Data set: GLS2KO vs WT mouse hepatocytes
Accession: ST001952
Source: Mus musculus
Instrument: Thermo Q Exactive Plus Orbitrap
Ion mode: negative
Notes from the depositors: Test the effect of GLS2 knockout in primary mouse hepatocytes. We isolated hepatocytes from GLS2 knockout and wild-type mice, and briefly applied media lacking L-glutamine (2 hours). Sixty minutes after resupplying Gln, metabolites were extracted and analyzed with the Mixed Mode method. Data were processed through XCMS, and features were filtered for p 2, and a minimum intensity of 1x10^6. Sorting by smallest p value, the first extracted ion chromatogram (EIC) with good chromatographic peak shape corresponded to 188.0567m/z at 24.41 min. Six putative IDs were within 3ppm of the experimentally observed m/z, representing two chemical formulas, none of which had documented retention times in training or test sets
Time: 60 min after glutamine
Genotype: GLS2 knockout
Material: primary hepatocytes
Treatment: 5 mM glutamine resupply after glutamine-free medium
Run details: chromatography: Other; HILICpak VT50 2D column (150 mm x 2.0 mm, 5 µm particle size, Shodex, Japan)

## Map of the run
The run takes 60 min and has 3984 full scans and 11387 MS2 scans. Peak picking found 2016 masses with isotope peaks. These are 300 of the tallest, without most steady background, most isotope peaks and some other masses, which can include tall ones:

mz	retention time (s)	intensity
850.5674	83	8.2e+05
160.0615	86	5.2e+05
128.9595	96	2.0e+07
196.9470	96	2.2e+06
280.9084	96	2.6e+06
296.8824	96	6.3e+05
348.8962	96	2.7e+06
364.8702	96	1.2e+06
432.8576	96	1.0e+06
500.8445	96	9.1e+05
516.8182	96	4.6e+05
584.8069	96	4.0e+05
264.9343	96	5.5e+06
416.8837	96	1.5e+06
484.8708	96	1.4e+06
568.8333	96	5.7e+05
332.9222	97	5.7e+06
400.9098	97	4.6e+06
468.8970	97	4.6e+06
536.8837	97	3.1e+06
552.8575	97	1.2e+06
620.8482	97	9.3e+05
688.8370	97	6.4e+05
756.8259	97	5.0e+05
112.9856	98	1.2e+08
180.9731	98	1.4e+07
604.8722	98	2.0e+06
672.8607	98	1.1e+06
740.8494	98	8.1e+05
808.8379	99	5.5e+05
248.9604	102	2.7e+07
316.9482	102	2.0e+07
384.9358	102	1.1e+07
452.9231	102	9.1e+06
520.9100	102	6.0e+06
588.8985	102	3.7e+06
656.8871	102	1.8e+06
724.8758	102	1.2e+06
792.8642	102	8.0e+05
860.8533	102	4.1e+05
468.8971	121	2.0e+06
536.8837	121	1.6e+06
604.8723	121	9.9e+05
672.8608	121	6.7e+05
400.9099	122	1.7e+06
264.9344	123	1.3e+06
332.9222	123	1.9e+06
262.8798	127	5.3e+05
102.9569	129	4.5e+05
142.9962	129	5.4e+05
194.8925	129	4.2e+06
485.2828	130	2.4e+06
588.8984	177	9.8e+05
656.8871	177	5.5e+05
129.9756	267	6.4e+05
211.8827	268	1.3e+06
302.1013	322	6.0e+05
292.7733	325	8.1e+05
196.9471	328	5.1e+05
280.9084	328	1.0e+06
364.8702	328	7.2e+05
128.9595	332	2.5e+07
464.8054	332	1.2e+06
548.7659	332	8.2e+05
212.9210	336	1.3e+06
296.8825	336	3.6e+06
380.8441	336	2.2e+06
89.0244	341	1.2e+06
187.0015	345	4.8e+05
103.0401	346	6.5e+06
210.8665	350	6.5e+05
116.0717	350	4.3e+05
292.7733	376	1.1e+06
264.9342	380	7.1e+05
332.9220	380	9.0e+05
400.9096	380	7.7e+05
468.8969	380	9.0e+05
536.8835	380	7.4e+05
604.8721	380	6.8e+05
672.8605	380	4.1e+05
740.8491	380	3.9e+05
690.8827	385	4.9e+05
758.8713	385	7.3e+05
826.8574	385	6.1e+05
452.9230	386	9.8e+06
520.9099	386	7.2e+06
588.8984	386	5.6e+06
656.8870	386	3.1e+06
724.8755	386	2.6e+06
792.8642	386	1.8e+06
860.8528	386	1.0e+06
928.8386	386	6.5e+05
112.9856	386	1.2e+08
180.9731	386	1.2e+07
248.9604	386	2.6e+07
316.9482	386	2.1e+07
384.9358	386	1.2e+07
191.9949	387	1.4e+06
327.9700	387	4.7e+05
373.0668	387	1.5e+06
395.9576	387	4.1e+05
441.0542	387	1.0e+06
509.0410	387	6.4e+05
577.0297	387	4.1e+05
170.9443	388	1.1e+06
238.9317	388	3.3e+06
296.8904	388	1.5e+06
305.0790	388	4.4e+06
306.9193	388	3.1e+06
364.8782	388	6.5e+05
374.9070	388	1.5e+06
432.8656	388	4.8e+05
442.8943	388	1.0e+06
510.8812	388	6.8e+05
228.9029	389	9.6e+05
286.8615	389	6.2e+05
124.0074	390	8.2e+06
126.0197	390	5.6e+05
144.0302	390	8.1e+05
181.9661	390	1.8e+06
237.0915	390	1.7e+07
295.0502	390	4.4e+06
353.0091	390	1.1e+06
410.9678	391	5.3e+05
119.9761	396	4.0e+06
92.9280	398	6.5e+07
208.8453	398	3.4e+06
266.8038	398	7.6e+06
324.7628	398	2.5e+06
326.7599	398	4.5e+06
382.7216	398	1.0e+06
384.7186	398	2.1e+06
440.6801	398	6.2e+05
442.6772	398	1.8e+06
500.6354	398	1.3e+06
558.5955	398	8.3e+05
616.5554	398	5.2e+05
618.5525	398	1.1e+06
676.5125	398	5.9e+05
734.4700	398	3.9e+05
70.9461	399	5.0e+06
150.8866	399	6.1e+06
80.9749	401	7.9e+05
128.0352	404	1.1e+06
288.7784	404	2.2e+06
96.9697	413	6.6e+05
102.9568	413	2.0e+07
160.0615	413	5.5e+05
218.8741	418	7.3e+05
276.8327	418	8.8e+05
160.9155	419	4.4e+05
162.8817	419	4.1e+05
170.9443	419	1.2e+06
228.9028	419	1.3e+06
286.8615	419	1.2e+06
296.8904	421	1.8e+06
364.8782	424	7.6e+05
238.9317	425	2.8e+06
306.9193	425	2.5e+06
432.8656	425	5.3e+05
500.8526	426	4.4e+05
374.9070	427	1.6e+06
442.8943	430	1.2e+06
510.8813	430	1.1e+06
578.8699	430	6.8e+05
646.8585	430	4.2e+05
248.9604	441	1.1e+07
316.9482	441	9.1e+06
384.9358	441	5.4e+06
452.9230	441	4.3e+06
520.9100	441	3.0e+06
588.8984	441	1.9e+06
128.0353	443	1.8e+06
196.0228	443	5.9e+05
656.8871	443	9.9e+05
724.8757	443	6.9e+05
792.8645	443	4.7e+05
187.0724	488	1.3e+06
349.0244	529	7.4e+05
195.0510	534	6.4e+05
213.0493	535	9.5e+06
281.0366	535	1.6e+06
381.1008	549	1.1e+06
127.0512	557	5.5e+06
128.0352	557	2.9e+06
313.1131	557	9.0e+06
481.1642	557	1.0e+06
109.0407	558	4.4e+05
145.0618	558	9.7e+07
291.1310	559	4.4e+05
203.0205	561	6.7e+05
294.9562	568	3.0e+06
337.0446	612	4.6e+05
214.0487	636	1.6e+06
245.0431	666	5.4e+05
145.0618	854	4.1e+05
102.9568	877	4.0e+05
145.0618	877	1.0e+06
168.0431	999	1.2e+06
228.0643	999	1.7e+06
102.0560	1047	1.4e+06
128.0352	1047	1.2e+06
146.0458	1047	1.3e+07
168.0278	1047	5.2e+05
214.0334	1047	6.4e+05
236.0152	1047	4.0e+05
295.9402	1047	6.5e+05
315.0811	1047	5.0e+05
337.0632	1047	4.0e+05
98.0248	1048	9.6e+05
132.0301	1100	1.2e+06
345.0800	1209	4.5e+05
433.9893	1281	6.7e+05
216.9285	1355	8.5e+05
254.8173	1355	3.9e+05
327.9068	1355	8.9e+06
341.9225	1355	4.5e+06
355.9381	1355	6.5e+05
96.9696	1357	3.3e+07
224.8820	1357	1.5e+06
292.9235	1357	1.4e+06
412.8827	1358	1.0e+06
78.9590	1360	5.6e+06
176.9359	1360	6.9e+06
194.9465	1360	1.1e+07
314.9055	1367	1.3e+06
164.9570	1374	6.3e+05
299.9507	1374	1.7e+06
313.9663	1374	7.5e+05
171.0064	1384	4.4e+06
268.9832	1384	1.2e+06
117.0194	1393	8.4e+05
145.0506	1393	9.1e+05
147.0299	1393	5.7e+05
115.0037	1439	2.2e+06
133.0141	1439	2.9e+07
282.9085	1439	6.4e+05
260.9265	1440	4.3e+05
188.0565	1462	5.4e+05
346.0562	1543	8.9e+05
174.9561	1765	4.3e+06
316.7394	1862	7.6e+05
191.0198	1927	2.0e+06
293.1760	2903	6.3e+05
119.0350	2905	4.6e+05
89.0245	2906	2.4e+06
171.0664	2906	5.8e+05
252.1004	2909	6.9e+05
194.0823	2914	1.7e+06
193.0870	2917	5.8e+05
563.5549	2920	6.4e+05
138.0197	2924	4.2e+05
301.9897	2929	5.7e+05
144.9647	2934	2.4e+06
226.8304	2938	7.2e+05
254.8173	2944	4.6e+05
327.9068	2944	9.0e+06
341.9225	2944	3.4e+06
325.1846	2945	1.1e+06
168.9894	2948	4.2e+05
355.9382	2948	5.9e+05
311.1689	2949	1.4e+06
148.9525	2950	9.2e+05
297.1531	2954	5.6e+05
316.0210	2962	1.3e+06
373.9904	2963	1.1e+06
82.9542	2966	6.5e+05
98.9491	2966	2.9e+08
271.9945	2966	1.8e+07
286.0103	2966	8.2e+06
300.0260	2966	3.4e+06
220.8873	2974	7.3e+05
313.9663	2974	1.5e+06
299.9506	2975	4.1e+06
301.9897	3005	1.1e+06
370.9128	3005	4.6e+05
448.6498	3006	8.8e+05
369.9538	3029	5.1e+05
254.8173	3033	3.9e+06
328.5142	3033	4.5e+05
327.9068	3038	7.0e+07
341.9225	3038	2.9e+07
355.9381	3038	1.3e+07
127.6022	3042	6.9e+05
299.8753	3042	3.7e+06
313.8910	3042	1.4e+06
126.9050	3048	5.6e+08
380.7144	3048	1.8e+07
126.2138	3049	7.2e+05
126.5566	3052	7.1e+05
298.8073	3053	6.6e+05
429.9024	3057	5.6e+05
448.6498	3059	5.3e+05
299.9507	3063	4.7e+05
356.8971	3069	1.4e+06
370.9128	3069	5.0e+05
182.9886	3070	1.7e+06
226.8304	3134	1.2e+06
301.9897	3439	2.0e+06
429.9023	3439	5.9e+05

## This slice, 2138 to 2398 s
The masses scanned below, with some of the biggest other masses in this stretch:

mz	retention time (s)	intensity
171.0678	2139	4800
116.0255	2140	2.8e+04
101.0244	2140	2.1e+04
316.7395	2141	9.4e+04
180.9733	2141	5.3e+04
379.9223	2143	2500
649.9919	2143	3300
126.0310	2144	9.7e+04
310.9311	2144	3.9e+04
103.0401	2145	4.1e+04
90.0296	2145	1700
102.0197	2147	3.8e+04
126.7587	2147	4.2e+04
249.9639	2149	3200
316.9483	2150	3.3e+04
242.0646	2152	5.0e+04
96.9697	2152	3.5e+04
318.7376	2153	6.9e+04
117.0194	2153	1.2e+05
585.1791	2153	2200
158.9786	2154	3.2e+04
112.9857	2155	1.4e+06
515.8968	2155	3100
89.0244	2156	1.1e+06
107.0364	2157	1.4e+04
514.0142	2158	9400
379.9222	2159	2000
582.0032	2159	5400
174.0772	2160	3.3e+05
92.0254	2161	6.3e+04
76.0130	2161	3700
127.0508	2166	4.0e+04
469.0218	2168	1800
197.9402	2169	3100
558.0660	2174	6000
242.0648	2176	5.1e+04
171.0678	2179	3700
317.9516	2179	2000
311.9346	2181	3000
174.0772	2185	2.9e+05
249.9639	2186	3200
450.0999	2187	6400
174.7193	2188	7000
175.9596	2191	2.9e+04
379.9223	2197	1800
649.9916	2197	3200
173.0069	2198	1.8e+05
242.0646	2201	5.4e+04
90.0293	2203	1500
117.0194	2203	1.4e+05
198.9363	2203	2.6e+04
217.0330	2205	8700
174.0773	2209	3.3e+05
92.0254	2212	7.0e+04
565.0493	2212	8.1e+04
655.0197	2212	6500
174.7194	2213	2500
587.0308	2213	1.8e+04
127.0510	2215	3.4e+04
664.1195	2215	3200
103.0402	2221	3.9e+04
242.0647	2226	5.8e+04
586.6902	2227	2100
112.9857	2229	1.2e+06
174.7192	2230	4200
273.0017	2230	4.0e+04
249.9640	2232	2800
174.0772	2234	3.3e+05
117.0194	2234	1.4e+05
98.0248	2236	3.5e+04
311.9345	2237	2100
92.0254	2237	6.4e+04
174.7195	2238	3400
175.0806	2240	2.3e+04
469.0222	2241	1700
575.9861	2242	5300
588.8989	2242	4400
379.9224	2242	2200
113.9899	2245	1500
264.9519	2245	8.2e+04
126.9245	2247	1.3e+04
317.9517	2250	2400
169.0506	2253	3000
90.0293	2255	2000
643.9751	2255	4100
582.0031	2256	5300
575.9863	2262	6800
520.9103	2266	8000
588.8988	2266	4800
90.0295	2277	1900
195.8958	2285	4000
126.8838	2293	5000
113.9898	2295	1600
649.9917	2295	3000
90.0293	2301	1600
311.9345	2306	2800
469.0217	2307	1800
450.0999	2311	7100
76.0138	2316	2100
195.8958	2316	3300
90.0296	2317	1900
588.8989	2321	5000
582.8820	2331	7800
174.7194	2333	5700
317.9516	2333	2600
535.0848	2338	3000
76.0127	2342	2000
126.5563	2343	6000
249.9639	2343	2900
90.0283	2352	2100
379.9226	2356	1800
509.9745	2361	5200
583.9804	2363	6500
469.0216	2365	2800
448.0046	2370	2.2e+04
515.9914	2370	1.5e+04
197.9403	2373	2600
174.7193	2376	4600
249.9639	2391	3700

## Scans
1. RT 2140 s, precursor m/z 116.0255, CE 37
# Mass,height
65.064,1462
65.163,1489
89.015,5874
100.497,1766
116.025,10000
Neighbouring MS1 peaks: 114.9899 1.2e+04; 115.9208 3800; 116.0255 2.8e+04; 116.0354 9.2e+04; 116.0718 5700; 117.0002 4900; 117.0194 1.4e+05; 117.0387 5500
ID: C6H2N3-; most likely C6H3N3 as [M-H]-. No structure assigned. The spectrum may be mixed.
Structure candidates for C6H3N3 [M-H]-, most likely first: prop-2-ene-1,1,3-tricarbonitrile, N#CC=CC(C#N)C#N (5%) | 1H-pyrrole-3,4-dicarbonitrile, N#Cc1c[nH]cc1C#N (4%) | prop-1-ene-1,1,2-tricarbonitrile, CC(C#N)=C(C#N)C#N (3%) | not listed (88%)

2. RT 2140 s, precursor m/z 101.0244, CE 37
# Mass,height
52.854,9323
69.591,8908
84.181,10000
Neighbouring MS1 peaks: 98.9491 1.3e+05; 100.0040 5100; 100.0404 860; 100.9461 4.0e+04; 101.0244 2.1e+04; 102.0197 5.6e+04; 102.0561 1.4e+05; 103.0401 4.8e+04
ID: Best ion formula, uncertain: C4H5O3-. This ion alone may not settle the call. The spectrum may be mixed.

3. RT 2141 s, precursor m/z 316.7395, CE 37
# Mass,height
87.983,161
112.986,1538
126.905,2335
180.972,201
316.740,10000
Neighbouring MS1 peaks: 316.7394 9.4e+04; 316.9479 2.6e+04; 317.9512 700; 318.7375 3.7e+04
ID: Reads as inorganic or metal-containing ion. This scan alone may not settle the call.

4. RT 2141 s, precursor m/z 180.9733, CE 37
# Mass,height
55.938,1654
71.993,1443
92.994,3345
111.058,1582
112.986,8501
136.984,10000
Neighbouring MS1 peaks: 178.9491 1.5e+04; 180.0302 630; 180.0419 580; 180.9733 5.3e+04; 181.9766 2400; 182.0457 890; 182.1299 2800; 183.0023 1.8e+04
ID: Reads as inorganic or metal-containing ion.

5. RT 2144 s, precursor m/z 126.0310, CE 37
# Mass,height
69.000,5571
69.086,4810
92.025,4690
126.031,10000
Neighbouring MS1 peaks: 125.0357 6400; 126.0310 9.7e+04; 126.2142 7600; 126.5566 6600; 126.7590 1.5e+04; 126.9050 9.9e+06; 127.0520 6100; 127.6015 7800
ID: Best ion formula, uncertain: C4H4N3O2-.

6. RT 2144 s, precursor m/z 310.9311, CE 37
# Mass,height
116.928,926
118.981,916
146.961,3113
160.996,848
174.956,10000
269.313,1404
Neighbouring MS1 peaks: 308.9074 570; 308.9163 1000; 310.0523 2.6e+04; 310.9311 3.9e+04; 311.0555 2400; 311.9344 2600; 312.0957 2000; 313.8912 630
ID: Reads as inorganic or metal-containing ion.

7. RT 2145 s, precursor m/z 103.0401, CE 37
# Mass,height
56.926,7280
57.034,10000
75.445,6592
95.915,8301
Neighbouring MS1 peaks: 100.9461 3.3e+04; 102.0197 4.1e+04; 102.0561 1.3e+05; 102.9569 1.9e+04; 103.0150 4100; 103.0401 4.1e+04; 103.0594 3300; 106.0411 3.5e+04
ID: Ion formula C4H7O3-; adduct and structure open. Some main peaks are unassigned, so the spectrum may be mixed.

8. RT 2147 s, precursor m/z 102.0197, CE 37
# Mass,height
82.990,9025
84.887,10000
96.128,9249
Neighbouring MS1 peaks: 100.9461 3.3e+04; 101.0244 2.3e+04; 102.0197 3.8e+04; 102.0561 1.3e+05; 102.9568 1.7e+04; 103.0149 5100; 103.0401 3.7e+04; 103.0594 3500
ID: Best ion formula, uncertain: C3H4NO3-. Some main peaks are unassigned, so the spectrum may be mixed. The spectrum may be mixed.

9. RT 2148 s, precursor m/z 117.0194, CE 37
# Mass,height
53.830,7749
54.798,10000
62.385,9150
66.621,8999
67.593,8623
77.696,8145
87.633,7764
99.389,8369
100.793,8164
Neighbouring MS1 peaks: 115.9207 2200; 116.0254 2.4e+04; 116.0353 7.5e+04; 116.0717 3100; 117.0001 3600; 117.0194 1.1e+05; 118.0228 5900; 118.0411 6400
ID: Ion formula C4H5O4-; adduct and structure open. This scan alone may not settle the call. Some main peaks are unassigned, so the spectrum may be mixed.

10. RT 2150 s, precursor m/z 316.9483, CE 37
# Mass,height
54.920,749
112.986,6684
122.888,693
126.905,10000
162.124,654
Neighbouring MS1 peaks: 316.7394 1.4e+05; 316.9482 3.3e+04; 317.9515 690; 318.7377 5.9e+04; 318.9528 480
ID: Reads as inorganic or metal-containing ion. The spectrum may be mixed.

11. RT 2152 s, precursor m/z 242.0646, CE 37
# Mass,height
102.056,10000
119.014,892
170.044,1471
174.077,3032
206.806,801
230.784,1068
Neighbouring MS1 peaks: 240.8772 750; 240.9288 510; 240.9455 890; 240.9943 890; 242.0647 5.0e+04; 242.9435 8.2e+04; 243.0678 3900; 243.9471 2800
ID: C8H13NNaO6-; most likely C7H13NO4 as [M-H+HCOONa]-. No structure assigned. This ion alone may not settle the call.
Peak assignments: 102.056 C4H8NO2- | 170.044 C5H9NNaO4- loss of C3H4O2 | 174.077 C7H12NO4- loss of CHNaO2

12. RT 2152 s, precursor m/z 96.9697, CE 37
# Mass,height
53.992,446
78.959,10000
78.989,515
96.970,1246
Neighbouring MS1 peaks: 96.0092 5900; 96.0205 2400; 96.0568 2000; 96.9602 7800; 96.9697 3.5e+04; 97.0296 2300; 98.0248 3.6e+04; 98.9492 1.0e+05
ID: Best ion formula, uncertain: CH2ClO3-.
Peak assignments: 78.959 CClO2- loss of H2O | 96.970 CH2ClO3- (precursor)

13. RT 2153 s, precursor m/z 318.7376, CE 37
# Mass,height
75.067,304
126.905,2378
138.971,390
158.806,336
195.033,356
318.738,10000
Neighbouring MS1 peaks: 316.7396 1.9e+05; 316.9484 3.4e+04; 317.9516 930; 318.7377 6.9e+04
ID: Reads as inorganic or metal-containing ion.

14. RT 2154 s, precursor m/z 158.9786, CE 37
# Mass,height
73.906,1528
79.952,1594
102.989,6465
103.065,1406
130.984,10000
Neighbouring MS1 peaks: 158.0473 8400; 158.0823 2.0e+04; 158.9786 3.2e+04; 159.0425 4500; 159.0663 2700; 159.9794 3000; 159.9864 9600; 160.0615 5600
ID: Reads as inorganic or metal-containing ion.

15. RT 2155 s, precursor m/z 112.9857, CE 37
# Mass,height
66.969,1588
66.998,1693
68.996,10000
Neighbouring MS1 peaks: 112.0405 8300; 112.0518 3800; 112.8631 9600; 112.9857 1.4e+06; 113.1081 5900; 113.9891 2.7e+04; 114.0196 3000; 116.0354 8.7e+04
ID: Tentatively Trifluoroacetic acid, O=C(O)C(F)(F)F (C2HF3O2, [M-H]-).
Structure candidates for C2HF3O2 [M-H]-, most likely first: Trifluoroacetic acid, O=C(O)C(F)(F)F (60%) | 2,2-difluoro-2-hydroxyacetyl fluoride, O=C(F)C(O)(F)F (9%) | not listed (31%)
Peak assignments: 68.996 CF3- loss of CO2

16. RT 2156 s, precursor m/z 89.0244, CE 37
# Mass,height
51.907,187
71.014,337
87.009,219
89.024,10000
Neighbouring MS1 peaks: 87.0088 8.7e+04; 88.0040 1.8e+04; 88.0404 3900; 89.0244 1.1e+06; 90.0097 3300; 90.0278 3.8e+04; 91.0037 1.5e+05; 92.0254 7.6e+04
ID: [M-H]- of C3H6O3, probably Lactic acid, CC(O)C(=O)O.

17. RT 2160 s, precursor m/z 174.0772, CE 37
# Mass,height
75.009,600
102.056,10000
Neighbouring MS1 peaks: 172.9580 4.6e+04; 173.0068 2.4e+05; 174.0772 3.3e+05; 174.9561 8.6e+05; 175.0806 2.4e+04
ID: Ion formula C7H12NO4-; adduct and structure open. Likely class: Carboxylic acids and derivatives.
Peak assignments: 75.009 C2H3O3- loss of C5H9NO | 102.056 C4H8NO2- loss of C3H4O2

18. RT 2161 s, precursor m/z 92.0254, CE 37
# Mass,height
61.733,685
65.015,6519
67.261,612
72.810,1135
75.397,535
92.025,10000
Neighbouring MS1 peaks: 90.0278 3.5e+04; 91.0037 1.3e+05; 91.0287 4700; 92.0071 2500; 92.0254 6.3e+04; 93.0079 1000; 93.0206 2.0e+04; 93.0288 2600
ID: Best ion formula, uncertain: C4H2N3-. May be an in-source fragment.
Peak assignments: 65.015 C3HN2- loss of HCN | 92.025 C4H2N3- (precursor)

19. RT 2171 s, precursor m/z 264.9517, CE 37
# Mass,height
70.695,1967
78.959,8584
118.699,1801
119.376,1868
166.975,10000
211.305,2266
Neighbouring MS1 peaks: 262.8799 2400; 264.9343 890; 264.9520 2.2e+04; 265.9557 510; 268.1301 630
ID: C3H7O10P2-; most likely C3H8O10P2 as [M-H]-. No structure assigned.
Structure candidates for C3H8O10P2 [M-H]-, most likely first: 1,3-Bisphosphoglyceric acid, O=C(OP(=O)(O)O)C(O)COP(=O)(O)O (21%) | 2,3-Bisphosphoglyceric acid, O=C(O)C(COP(=O)(O)O)OP(=O)(O)O (11%) | not listed (68%)
Peak assignments: 78.959 O3P- | 166.975 C3H4O6P- loss of H3PO4

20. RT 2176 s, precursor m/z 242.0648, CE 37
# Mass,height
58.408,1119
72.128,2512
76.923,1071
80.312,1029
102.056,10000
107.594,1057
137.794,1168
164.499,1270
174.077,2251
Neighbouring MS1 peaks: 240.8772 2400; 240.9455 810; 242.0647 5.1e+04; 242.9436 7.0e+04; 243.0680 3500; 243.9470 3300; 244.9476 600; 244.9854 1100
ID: C8H13NNaO6-; most likely C7H13NO4 as [M-H+HCOONa]-. No structure assigned. This ion alone may not settle the call.
Peak assignments: 102.056 C4H8NO2- | 174.077 C7H12NO4- loss of CHNaO2

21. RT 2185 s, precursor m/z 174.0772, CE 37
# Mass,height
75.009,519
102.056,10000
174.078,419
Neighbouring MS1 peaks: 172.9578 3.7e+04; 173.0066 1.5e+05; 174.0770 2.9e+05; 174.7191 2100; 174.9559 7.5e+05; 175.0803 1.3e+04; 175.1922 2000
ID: C7H12NO4-; most likely C7H13NO4 as [M-H]-. No structure assigned. Likely class: Carboxylic acids and derivatives.
Peak assignments: 75.009 C2H3O3- loss of C5H9NO | 102.056 C4H8NO2- loss of C3H4O2 | 174.078 C7H12NO4- (precursor)

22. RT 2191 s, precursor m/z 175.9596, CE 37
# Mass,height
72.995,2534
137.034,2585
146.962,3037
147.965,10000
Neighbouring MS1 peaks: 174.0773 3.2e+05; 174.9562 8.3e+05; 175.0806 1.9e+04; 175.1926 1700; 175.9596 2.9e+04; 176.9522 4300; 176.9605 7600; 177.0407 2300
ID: Reads as inorganic or metal-containing ion.

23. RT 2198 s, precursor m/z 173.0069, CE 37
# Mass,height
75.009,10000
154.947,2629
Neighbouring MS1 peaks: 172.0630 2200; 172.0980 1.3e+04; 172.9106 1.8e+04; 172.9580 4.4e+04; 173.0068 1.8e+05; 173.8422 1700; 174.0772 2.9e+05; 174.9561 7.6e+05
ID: Tentatively Trifluoroacetic acid, O=C(O)C(F)(F)F (C2HF3O2, [M+CH3COO]-). This ion alone may not settle the call.
Peak assignments: 75.009 C2H3O3- loss of C2HF3O

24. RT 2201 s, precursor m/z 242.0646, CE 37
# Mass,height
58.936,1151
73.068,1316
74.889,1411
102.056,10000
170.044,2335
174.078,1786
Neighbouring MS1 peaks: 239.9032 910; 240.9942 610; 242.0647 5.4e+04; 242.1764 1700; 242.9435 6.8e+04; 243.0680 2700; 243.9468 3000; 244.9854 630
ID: C8H13NNaO6-; most likely C7H13NO4 as [M-H+HCOONa]-. No structure assigned. This ion alone may not settle the call.
Peak assignments: 102.056 C4H8NO2- | 170.044 C5H9NNaO4- loss of C3H4O2

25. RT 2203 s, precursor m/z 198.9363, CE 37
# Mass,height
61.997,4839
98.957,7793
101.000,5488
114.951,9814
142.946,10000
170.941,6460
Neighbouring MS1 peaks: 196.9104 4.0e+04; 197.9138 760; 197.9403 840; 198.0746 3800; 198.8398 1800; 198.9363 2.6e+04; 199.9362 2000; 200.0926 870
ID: Reads as inorganic or metal-containing ion.

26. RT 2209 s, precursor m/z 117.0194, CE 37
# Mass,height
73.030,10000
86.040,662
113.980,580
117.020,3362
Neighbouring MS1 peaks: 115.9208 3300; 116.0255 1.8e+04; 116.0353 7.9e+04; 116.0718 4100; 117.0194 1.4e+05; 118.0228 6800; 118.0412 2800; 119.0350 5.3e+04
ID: C4H5O4-; most likely C4H6O4 as [M-H]-. No structure assigned.
Structure candidates for C4H6O4 [M-H]-, most likely first: Succinic acid, O=C(O)CCC(=O)O (40%) | CC(O)C(=O)C(=O)O (6%) | Methylmalonic acid, CC(C(=O)O)C(=O)O (6%) | not listed (48%)
Peak assignments: 73.030 C3H5O2- loss of CO2 | 117.020 C4H5O4- (precursor)

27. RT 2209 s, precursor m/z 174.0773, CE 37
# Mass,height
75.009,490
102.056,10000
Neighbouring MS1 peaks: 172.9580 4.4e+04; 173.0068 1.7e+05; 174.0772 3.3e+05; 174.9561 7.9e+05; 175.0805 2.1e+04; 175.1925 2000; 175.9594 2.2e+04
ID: C7H12NO4-; most likely C7H13NO4 as [M-H]-. No structure assigned.
Peak assignments: 75.009 C2H3O3- loss of C5H9NO | 102.056 C4H8NO2- loss of C3H4O2

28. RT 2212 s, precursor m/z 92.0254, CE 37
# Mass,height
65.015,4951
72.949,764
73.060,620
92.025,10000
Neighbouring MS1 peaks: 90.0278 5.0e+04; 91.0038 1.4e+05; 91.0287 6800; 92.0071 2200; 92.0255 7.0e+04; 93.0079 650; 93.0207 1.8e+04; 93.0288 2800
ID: Ion formula C4H2N3-; adduct and structure open. May be an in-source fragment.
Peak assignments: 65.015 C3HN2- loss of HCN | 92.025 C4H2N3- (precursor)

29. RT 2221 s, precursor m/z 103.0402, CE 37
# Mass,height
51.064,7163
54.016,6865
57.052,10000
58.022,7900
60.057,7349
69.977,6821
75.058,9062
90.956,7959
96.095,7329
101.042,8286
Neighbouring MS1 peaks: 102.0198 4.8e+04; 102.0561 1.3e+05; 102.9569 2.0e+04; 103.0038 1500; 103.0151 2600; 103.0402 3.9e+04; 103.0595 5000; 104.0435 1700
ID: Ion formula C4H7O3-; adduct and structure open. Some main peaks are unassigned, so the spectrum may be mixed.

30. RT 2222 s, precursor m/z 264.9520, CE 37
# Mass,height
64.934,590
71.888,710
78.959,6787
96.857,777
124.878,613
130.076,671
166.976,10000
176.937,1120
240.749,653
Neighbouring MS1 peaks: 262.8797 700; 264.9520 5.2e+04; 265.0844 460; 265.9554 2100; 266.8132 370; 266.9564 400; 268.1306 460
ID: Tentatively 2,3-Bisphosphoglyceric acid, O=C(O)C(COP(=O)(O)O)OP(=O)(O)O or a related isomer (C3H8O10P2, [M-H]-). Likely class: Organooxygen compounds.
Structure candidates for C3H8O10P2 [M-H]-, most likely first: 2,3-Bisphosphoglyceric acid, O=C(O)C(COP(=O)(O)O)OP(=O)(O)O (39%) | O=C(O)C(CO)OP(=O)(O)OP(=O)(O)O (3%) | not listed (58%)
Peak assignments: 78.959 O3P- | 166.976 C3H4O6P- loss of H3PO4 | 176.937 H3O7P2- loss of C3H4O3

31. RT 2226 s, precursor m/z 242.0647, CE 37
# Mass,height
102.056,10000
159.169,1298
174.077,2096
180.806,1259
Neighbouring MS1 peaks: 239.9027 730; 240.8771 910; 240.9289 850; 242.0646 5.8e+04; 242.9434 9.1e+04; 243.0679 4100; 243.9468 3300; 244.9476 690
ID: C8H13NNaO6-; most likely C7H13NO4 as [M-H+HCOONa]-. No structure assigned. This ion alone may not settle the call.
Peak assignments: 102.056 C4H8NO2- | 174.077 C7H12NO4- loss of CHNaO2

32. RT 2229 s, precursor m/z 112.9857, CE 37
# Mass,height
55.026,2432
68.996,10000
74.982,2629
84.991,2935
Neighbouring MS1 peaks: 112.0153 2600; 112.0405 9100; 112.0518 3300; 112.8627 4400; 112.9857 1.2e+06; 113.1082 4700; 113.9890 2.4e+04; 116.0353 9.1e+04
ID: C2F3O2-; most likely C2HF3O2 as [M-H]-. No structure assigned.
Structure candidates for C2HF3O2 [M-H]-, most likely first: Trifluoroacetic acid, O=C(O)C(F)(F)F (41%) | 2,2-difluoro-2-hydroxyacetyl fluoride, O=C(F)C(O)(F)F (25%) | not listed (34%)
Peak assignments: 68.996 CF3- loss of CO2 | 84.991 CF3O- loss of CO

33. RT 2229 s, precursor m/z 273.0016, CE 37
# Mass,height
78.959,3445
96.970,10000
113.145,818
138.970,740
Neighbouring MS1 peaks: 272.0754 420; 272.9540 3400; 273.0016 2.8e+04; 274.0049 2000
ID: C6H10O10P-; most likely C6H11O10P as [M-H]-. No structure assigned.
Structure candidates for C6H11O10P [M-H]-, most likely first: glucuronic acid 1-phosphate, O=C(O)C1OC(OP(=O)(O)O)C(O)C(O)C1O (37%) | 3-dehydro-gulonic acid 6-phosphate, O=C(O)C(O)C(=O)C(O)C(O)COP(=O)(O)O (7%) | 4,5,6-trihydroxy-2-oxo-3-phosphonooxyhexanoic acid, O=C(O)C(=O)C(OP(=O)(O)O)C(O)C(O)CO (6%) | not listed (50%)
Peak assignments: 78.959 O3P- | 96.970 H2O4P-

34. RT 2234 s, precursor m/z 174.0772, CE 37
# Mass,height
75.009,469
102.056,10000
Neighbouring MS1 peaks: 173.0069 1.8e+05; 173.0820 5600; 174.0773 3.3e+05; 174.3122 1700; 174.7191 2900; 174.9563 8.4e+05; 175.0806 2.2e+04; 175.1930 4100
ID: C7H12NO4-; most likely C7H13NO4 as [M-H]-. No structure assigned. Likely class: Carboxylic acids and derivatives.
Peak assignments: 75.009 C2H3O3- loss of C5H9NO | 102.056 C4H8NO2- loss of C3H4O2

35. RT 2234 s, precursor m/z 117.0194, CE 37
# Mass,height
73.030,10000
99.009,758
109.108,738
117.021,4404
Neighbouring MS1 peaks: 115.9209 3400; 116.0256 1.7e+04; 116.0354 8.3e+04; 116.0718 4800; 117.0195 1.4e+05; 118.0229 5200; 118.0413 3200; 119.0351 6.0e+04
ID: C4H5O4-; most likely C4H6O4 as [M-H]-. No structure assigned.
Structure candidates for C4H6O4 [M-H]-, most likely first: Succinic acid, O=C(O)CCC(=O)O (48%) | Methylmalonic acid, CC(C(=O)O)C(=O)O (6%) | CC(O)C(=O)C(=O)O (5%) | not listed (41%)
Peak assignments: 73.030 C3H5O2- loss of CO2 | 99.009 C4H3O3- loss of H2O | 117.021 C4H5O4- (precursor)

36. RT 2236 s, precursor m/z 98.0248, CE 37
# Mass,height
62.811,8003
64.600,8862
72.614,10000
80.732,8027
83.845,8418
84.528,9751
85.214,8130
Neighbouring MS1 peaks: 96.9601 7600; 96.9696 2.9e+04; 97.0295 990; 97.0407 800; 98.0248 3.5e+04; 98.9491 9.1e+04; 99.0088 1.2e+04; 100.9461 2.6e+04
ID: Best ion formula, uncertain: C4H4NO2-. This ion alone may not settle the call. Some main peaks are unassigned, so the spectrum may be mixed.

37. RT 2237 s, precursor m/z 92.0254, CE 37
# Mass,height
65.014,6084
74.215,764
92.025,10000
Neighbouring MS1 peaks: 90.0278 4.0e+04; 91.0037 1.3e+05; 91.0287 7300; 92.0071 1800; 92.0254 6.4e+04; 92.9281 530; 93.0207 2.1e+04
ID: Best ion formula, uncertain: C4H2N3-. May be an in-source fragment.
Peak assignments: 65.014 C3HN2- loss of HCN | 92.025 C4H2N3- (precursor)

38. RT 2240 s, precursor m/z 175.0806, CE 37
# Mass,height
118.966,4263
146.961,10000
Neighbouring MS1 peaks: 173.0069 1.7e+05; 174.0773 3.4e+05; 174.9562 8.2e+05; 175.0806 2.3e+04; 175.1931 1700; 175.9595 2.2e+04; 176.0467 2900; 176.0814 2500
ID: Reads as inorganic or metal-containing ion. The spectrum may be mixed.

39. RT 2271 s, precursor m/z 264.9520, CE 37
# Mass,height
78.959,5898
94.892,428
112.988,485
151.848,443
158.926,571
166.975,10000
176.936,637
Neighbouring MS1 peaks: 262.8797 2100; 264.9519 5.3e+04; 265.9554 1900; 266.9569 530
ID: Tentatively 2,3-Bisphosphoglyceric acid, O=C(O)C(COP(=O)(O)O)OP(=O)(O)O or a related isomer (C3H8O10P2, [M-H]-). Likely class: Organooxygen compounds.
Structure candidates for C3H8O10P2 [M-H]-, most likely first: 2,3-Bisphosphoglyceric acid, O=C(O)C(COP(=O)(O)O)OP(=O)(O)O (40%) | O=C(O)C(CO)OP(=O)(O)OP(=O)(O)O (3%) | not listed (57%)
Peak assignments: 78.959 O3P- | 158.926 HO6P2- | 166.975 C3H4O6P- loss of H3PO4 | 176.936 H3O7P2- loss of C3H4O3

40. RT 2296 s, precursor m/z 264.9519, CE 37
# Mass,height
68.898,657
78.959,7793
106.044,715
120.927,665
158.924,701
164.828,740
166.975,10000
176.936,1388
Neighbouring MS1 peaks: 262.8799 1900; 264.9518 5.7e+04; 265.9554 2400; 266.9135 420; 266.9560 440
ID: Tentatively 2,3-Bisphosphoglyceric acid, O=C(O)C(COP(=O)(O)O)OP(=O)(O)O or a related isomer (C3H8O10P2, [M-H]-).
Structure candidates for C3H8O10P2 [M-H]-, most likely first: 2,3-Bisphosphoglyceric acid, O=C(O)C(COP(=O)(O)O)OP(=O)(O)O (40%) | O=C(O)C(CO)OP(=O)(O)OP(=O)(O)O (3%) | not listed (57%)
Peak assignments: 78.959 O3P- | 166.975 C3H4O6P- loss of H3PO4 | 176.936 H3O7P2- loss of C3H4O3

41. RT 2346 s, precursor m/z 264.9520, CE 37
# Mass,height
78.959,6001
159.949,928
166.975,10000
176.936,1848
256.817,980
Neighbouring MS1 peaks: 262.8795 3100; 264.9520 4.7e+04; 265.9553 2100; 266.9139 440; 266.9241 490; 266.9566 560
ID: Tentatively 2,3-Bisphosphoglyceric acid, O=C(O)C(COP(=O)(O)O)OP(=O)(O)O or a related isomer (C3H8O10P2, [M-H]-).
Structure candidates for C3H8O10P2 [M-H]-, most likely first: 2,3-Bisphosphoglyceric acid, O=C(O)C(COP(=O)(O)O)OP(=O)(O)O (40%) | O=C(O)C(CO)OP(=O)(O)OP(=O)(O)O (3%) | not listed (57%)
Peak assignments: 78.959 O3P- | 166.975 C3H4O6P- loss of H3PO4 | 176.936 H3O7P2- loss of C3H4O3

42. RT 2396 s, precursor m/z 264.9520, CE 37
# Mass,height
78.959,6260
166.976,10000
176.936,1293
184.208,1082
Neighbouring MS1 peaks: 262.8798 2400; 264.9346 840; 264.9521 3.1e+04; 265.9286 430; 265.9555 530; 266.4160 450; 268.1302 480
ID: Tentatively 2,3-Bisphosphoglyceric acid, O=C(O)C(COP(=O)(O)O)OP(=O)(O)O or a related isomer (C3H8O10P2, [M-H]-).
Structure candidates for C3H8O10P2 [M-H]-, most likely first: 2,3-Bisphosphoglyceric acid, O=C(O)C(COP(=O)(O)O)OP(=O)(O)O (40%) | O=C(O)C(CO)OP(=O)(O)OP(=O)(O)O (3%) | not listed (57%)
Peak assignments: 78.959 O3P- | 166.976 C3H4O6P- loss of H3PO4 | 176.936 H3O7P2- loss of C3H4O3

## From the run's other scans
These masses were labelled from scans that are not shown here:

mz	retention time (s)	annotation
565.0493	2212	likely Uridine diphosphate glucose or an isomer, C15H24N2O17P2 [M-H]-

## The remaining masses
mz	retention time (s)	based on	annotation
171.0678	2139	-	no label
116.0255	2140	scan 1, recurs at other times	probably C6H3N3 [M-H]- (the spectrum may be mixed) (perhaps background, or a peak's tail)
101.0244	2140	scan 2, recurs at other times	tentatively C4H5O3- (the spectrum may be mixed) (perhaps background, or a peak's tail)
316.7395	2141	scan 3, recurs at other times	probably an inorganic or metal-containing ion (perhaps background, or a peak's tail)
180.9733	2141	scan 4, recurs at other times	probably an inorganic or metal-containing ion (perhaps background, or a peak's tail)
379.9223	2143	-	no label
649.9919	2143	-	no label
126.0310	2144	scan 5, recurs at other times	tentatively C4H4N3O2- (perhaps background, or a peak's tail)
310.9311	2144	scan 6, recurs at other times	probably an inorganic or metal-containing ion (perhaps background, or a peak's tail)
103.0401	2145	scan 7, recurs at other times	probably C4H7O3- (the spectrum may be mixed) (perhaps background, or a peak's tail)
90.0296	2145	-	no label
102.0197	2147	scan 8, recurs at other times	tentatively C3H4NO3- (the spectrum may be mixed) (perhaps background, or a peak's tail)
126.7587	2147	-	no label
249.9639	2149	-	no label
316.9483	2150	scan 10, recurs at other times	probably an inorganic or metal-containing ion (perhaps background, or a peak's tail)
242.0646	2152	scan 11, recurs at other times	probably C7H13NO4 [M-H+HCOONa]- (perhaps background, or a peak's tail)
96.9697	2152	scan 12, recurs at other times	tentatively CH2ClO3- (perhaps background, or a peak's tail)
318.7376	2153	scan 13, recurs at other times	probably an inorganic or metal-containing ion (perhaps background, or a peak's tail)
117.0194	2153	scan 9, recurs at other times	probably C4H5O4- (the spectrum may be mixed) (perhaps background, or a peak's tail)
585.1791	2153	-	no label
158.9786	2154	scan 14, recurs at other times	probably an inorganic or metal-containing ion (perhaps background, or a peak's tail)
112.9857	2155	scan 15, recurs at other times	tentatively Trifluoroacetic acid, C2HF3O2 [M-H]-, usually a lab contaminant (perhaps background, or a peak's tail)
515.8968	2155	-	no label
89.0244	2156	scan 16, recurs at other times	likely Lactic acid, C3H6O3 [M-H]- (perhaps background, or a peak's tail)
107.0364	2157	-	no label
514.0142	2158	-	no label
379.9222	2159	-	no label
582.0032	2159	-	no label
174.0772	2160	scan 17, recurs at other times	C7H12NO4- (perhaps background, or a peak's tail)
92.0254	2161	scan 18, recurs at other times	tentatively C4H2N3- (perhaps background, or a peak's tail)
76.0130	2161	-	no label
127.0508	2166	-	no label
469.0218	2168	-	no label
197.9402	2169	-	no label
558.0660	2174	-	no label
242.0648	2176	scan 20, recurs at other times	probably C7H13NO4 [M-H+HCOONa]- (perhaps background, or a peak's tail)
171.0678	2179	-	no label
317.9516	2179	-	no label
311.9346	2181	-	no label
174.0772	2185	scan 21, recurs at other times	probably C7H13NO4 [M-H]- (perhaps background, or a peak's tail)
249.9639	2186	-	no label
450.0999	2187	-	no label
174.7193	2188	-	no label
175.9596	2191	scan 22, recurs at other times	probably an inorganic or metal-containing ion (perhaps background, or a peak's tail)
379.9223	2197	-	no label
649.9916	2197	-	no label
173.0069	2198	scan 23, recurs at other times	tentatively Trifluoroacetic acid, C2HF3O2 [M+CH3COO]-, usually a lab contaminant (perhaps background, or a peak's tail)
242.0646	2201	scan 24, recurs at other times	probably C7H13NO4 [M-H+HCOONa]- (perhaps background, or a peak's tail)
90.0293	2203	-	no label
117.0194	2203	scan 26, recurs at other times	probably C4H6O4 [M-H]- (perhaps background, or a peak's tail)
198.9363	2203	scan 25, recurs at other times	probably an inorganic or metal-containing ion (perhaps background, or a peak's tail)
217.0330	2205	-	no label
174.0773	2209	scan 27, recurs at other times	probably C7H13NO4 [M-H]- (perhaps background, or a peak's tail)
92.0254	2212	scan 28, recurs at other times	C4H2N3- (perhaps background, or a peak's tail)
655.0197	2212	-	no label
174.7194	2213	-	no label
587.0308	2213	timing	probably [M+Na-2H]- of the molecule that gives 565.0493 (likely Uridine diphosphate glucose or an isomer)
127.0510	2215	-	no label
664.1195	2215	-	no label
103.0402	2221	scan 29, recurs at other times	probably C4H7O3- (the spectrum may be mixed) (perhaps background, or a peak's tail)
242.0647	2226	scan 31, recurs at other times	probably C7H13NO4 [M-H+HCOONa]- (perhaps background, or a peak's tail)
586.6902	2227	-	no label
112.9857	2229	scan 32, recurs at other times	probably C2HF3O2 [M-H]- (perhaps background, or a peak's tail)
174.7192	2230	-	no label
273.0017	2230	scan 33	probably C6H11O10P [M-H]-
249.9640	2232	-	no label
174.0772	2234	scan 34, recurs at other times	probably C7H13NO4 [M-H]- (perhaps background, or a peak's tail)
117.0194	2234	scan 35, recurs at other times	probably C4H6O4 [M-H]- (perhaps background, or a peak's tail)
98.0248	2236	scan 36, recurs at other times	tentatively C4H4NO2- (the spectrum may be mixed) (perhaps background, or a peak's tail)
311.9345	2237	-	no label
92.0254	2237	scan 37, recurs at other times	tentatively C4H2N3- (perhaps background, or a peak's tail)
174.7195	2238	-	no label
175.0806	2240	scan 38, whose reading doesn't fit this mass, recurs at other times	no label (perhaps background, or a peak's tail)
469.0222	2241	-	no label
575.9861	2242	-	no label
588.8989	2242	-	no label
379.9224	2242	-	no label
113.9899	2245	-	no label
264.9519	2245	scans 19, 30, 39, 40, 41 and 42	tentatively 2,3-Bisphosphoglyceric acid or an isomer, C3H8O10P2 [M-H]-
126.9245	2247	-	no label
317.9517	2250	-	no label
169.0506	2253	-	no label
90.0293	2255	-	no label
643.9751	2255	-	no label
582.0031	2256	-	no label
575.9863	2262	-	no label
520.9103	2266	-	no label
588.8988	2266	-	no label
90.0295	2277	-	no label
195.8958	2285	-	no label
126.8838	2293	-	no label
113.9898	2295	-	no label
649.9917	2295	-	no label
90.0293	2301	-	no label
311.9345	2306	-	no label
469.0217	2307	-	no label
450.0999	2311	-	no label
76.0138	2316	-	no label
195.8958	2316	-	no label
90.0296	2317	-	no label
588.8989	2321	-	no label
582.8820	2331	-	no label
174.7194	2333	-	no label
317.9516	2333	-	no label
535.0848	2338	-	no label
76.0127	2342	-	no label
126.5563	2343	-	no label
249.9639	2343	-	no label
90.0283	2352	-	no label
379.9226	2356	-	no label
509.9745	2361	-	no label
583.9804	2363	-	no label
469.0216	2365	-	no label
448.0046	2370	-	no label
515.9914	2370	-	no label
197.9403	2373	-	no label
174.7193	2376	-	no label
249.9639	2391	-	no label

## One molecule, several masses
- At 2212 s, 2 masses probably come from one molecule, likely Uridine diphosphate glucose or an isomer (C15H24N2O17P2): 565.0493 [M-H]- and 587.0308 [M+Na-2H]-.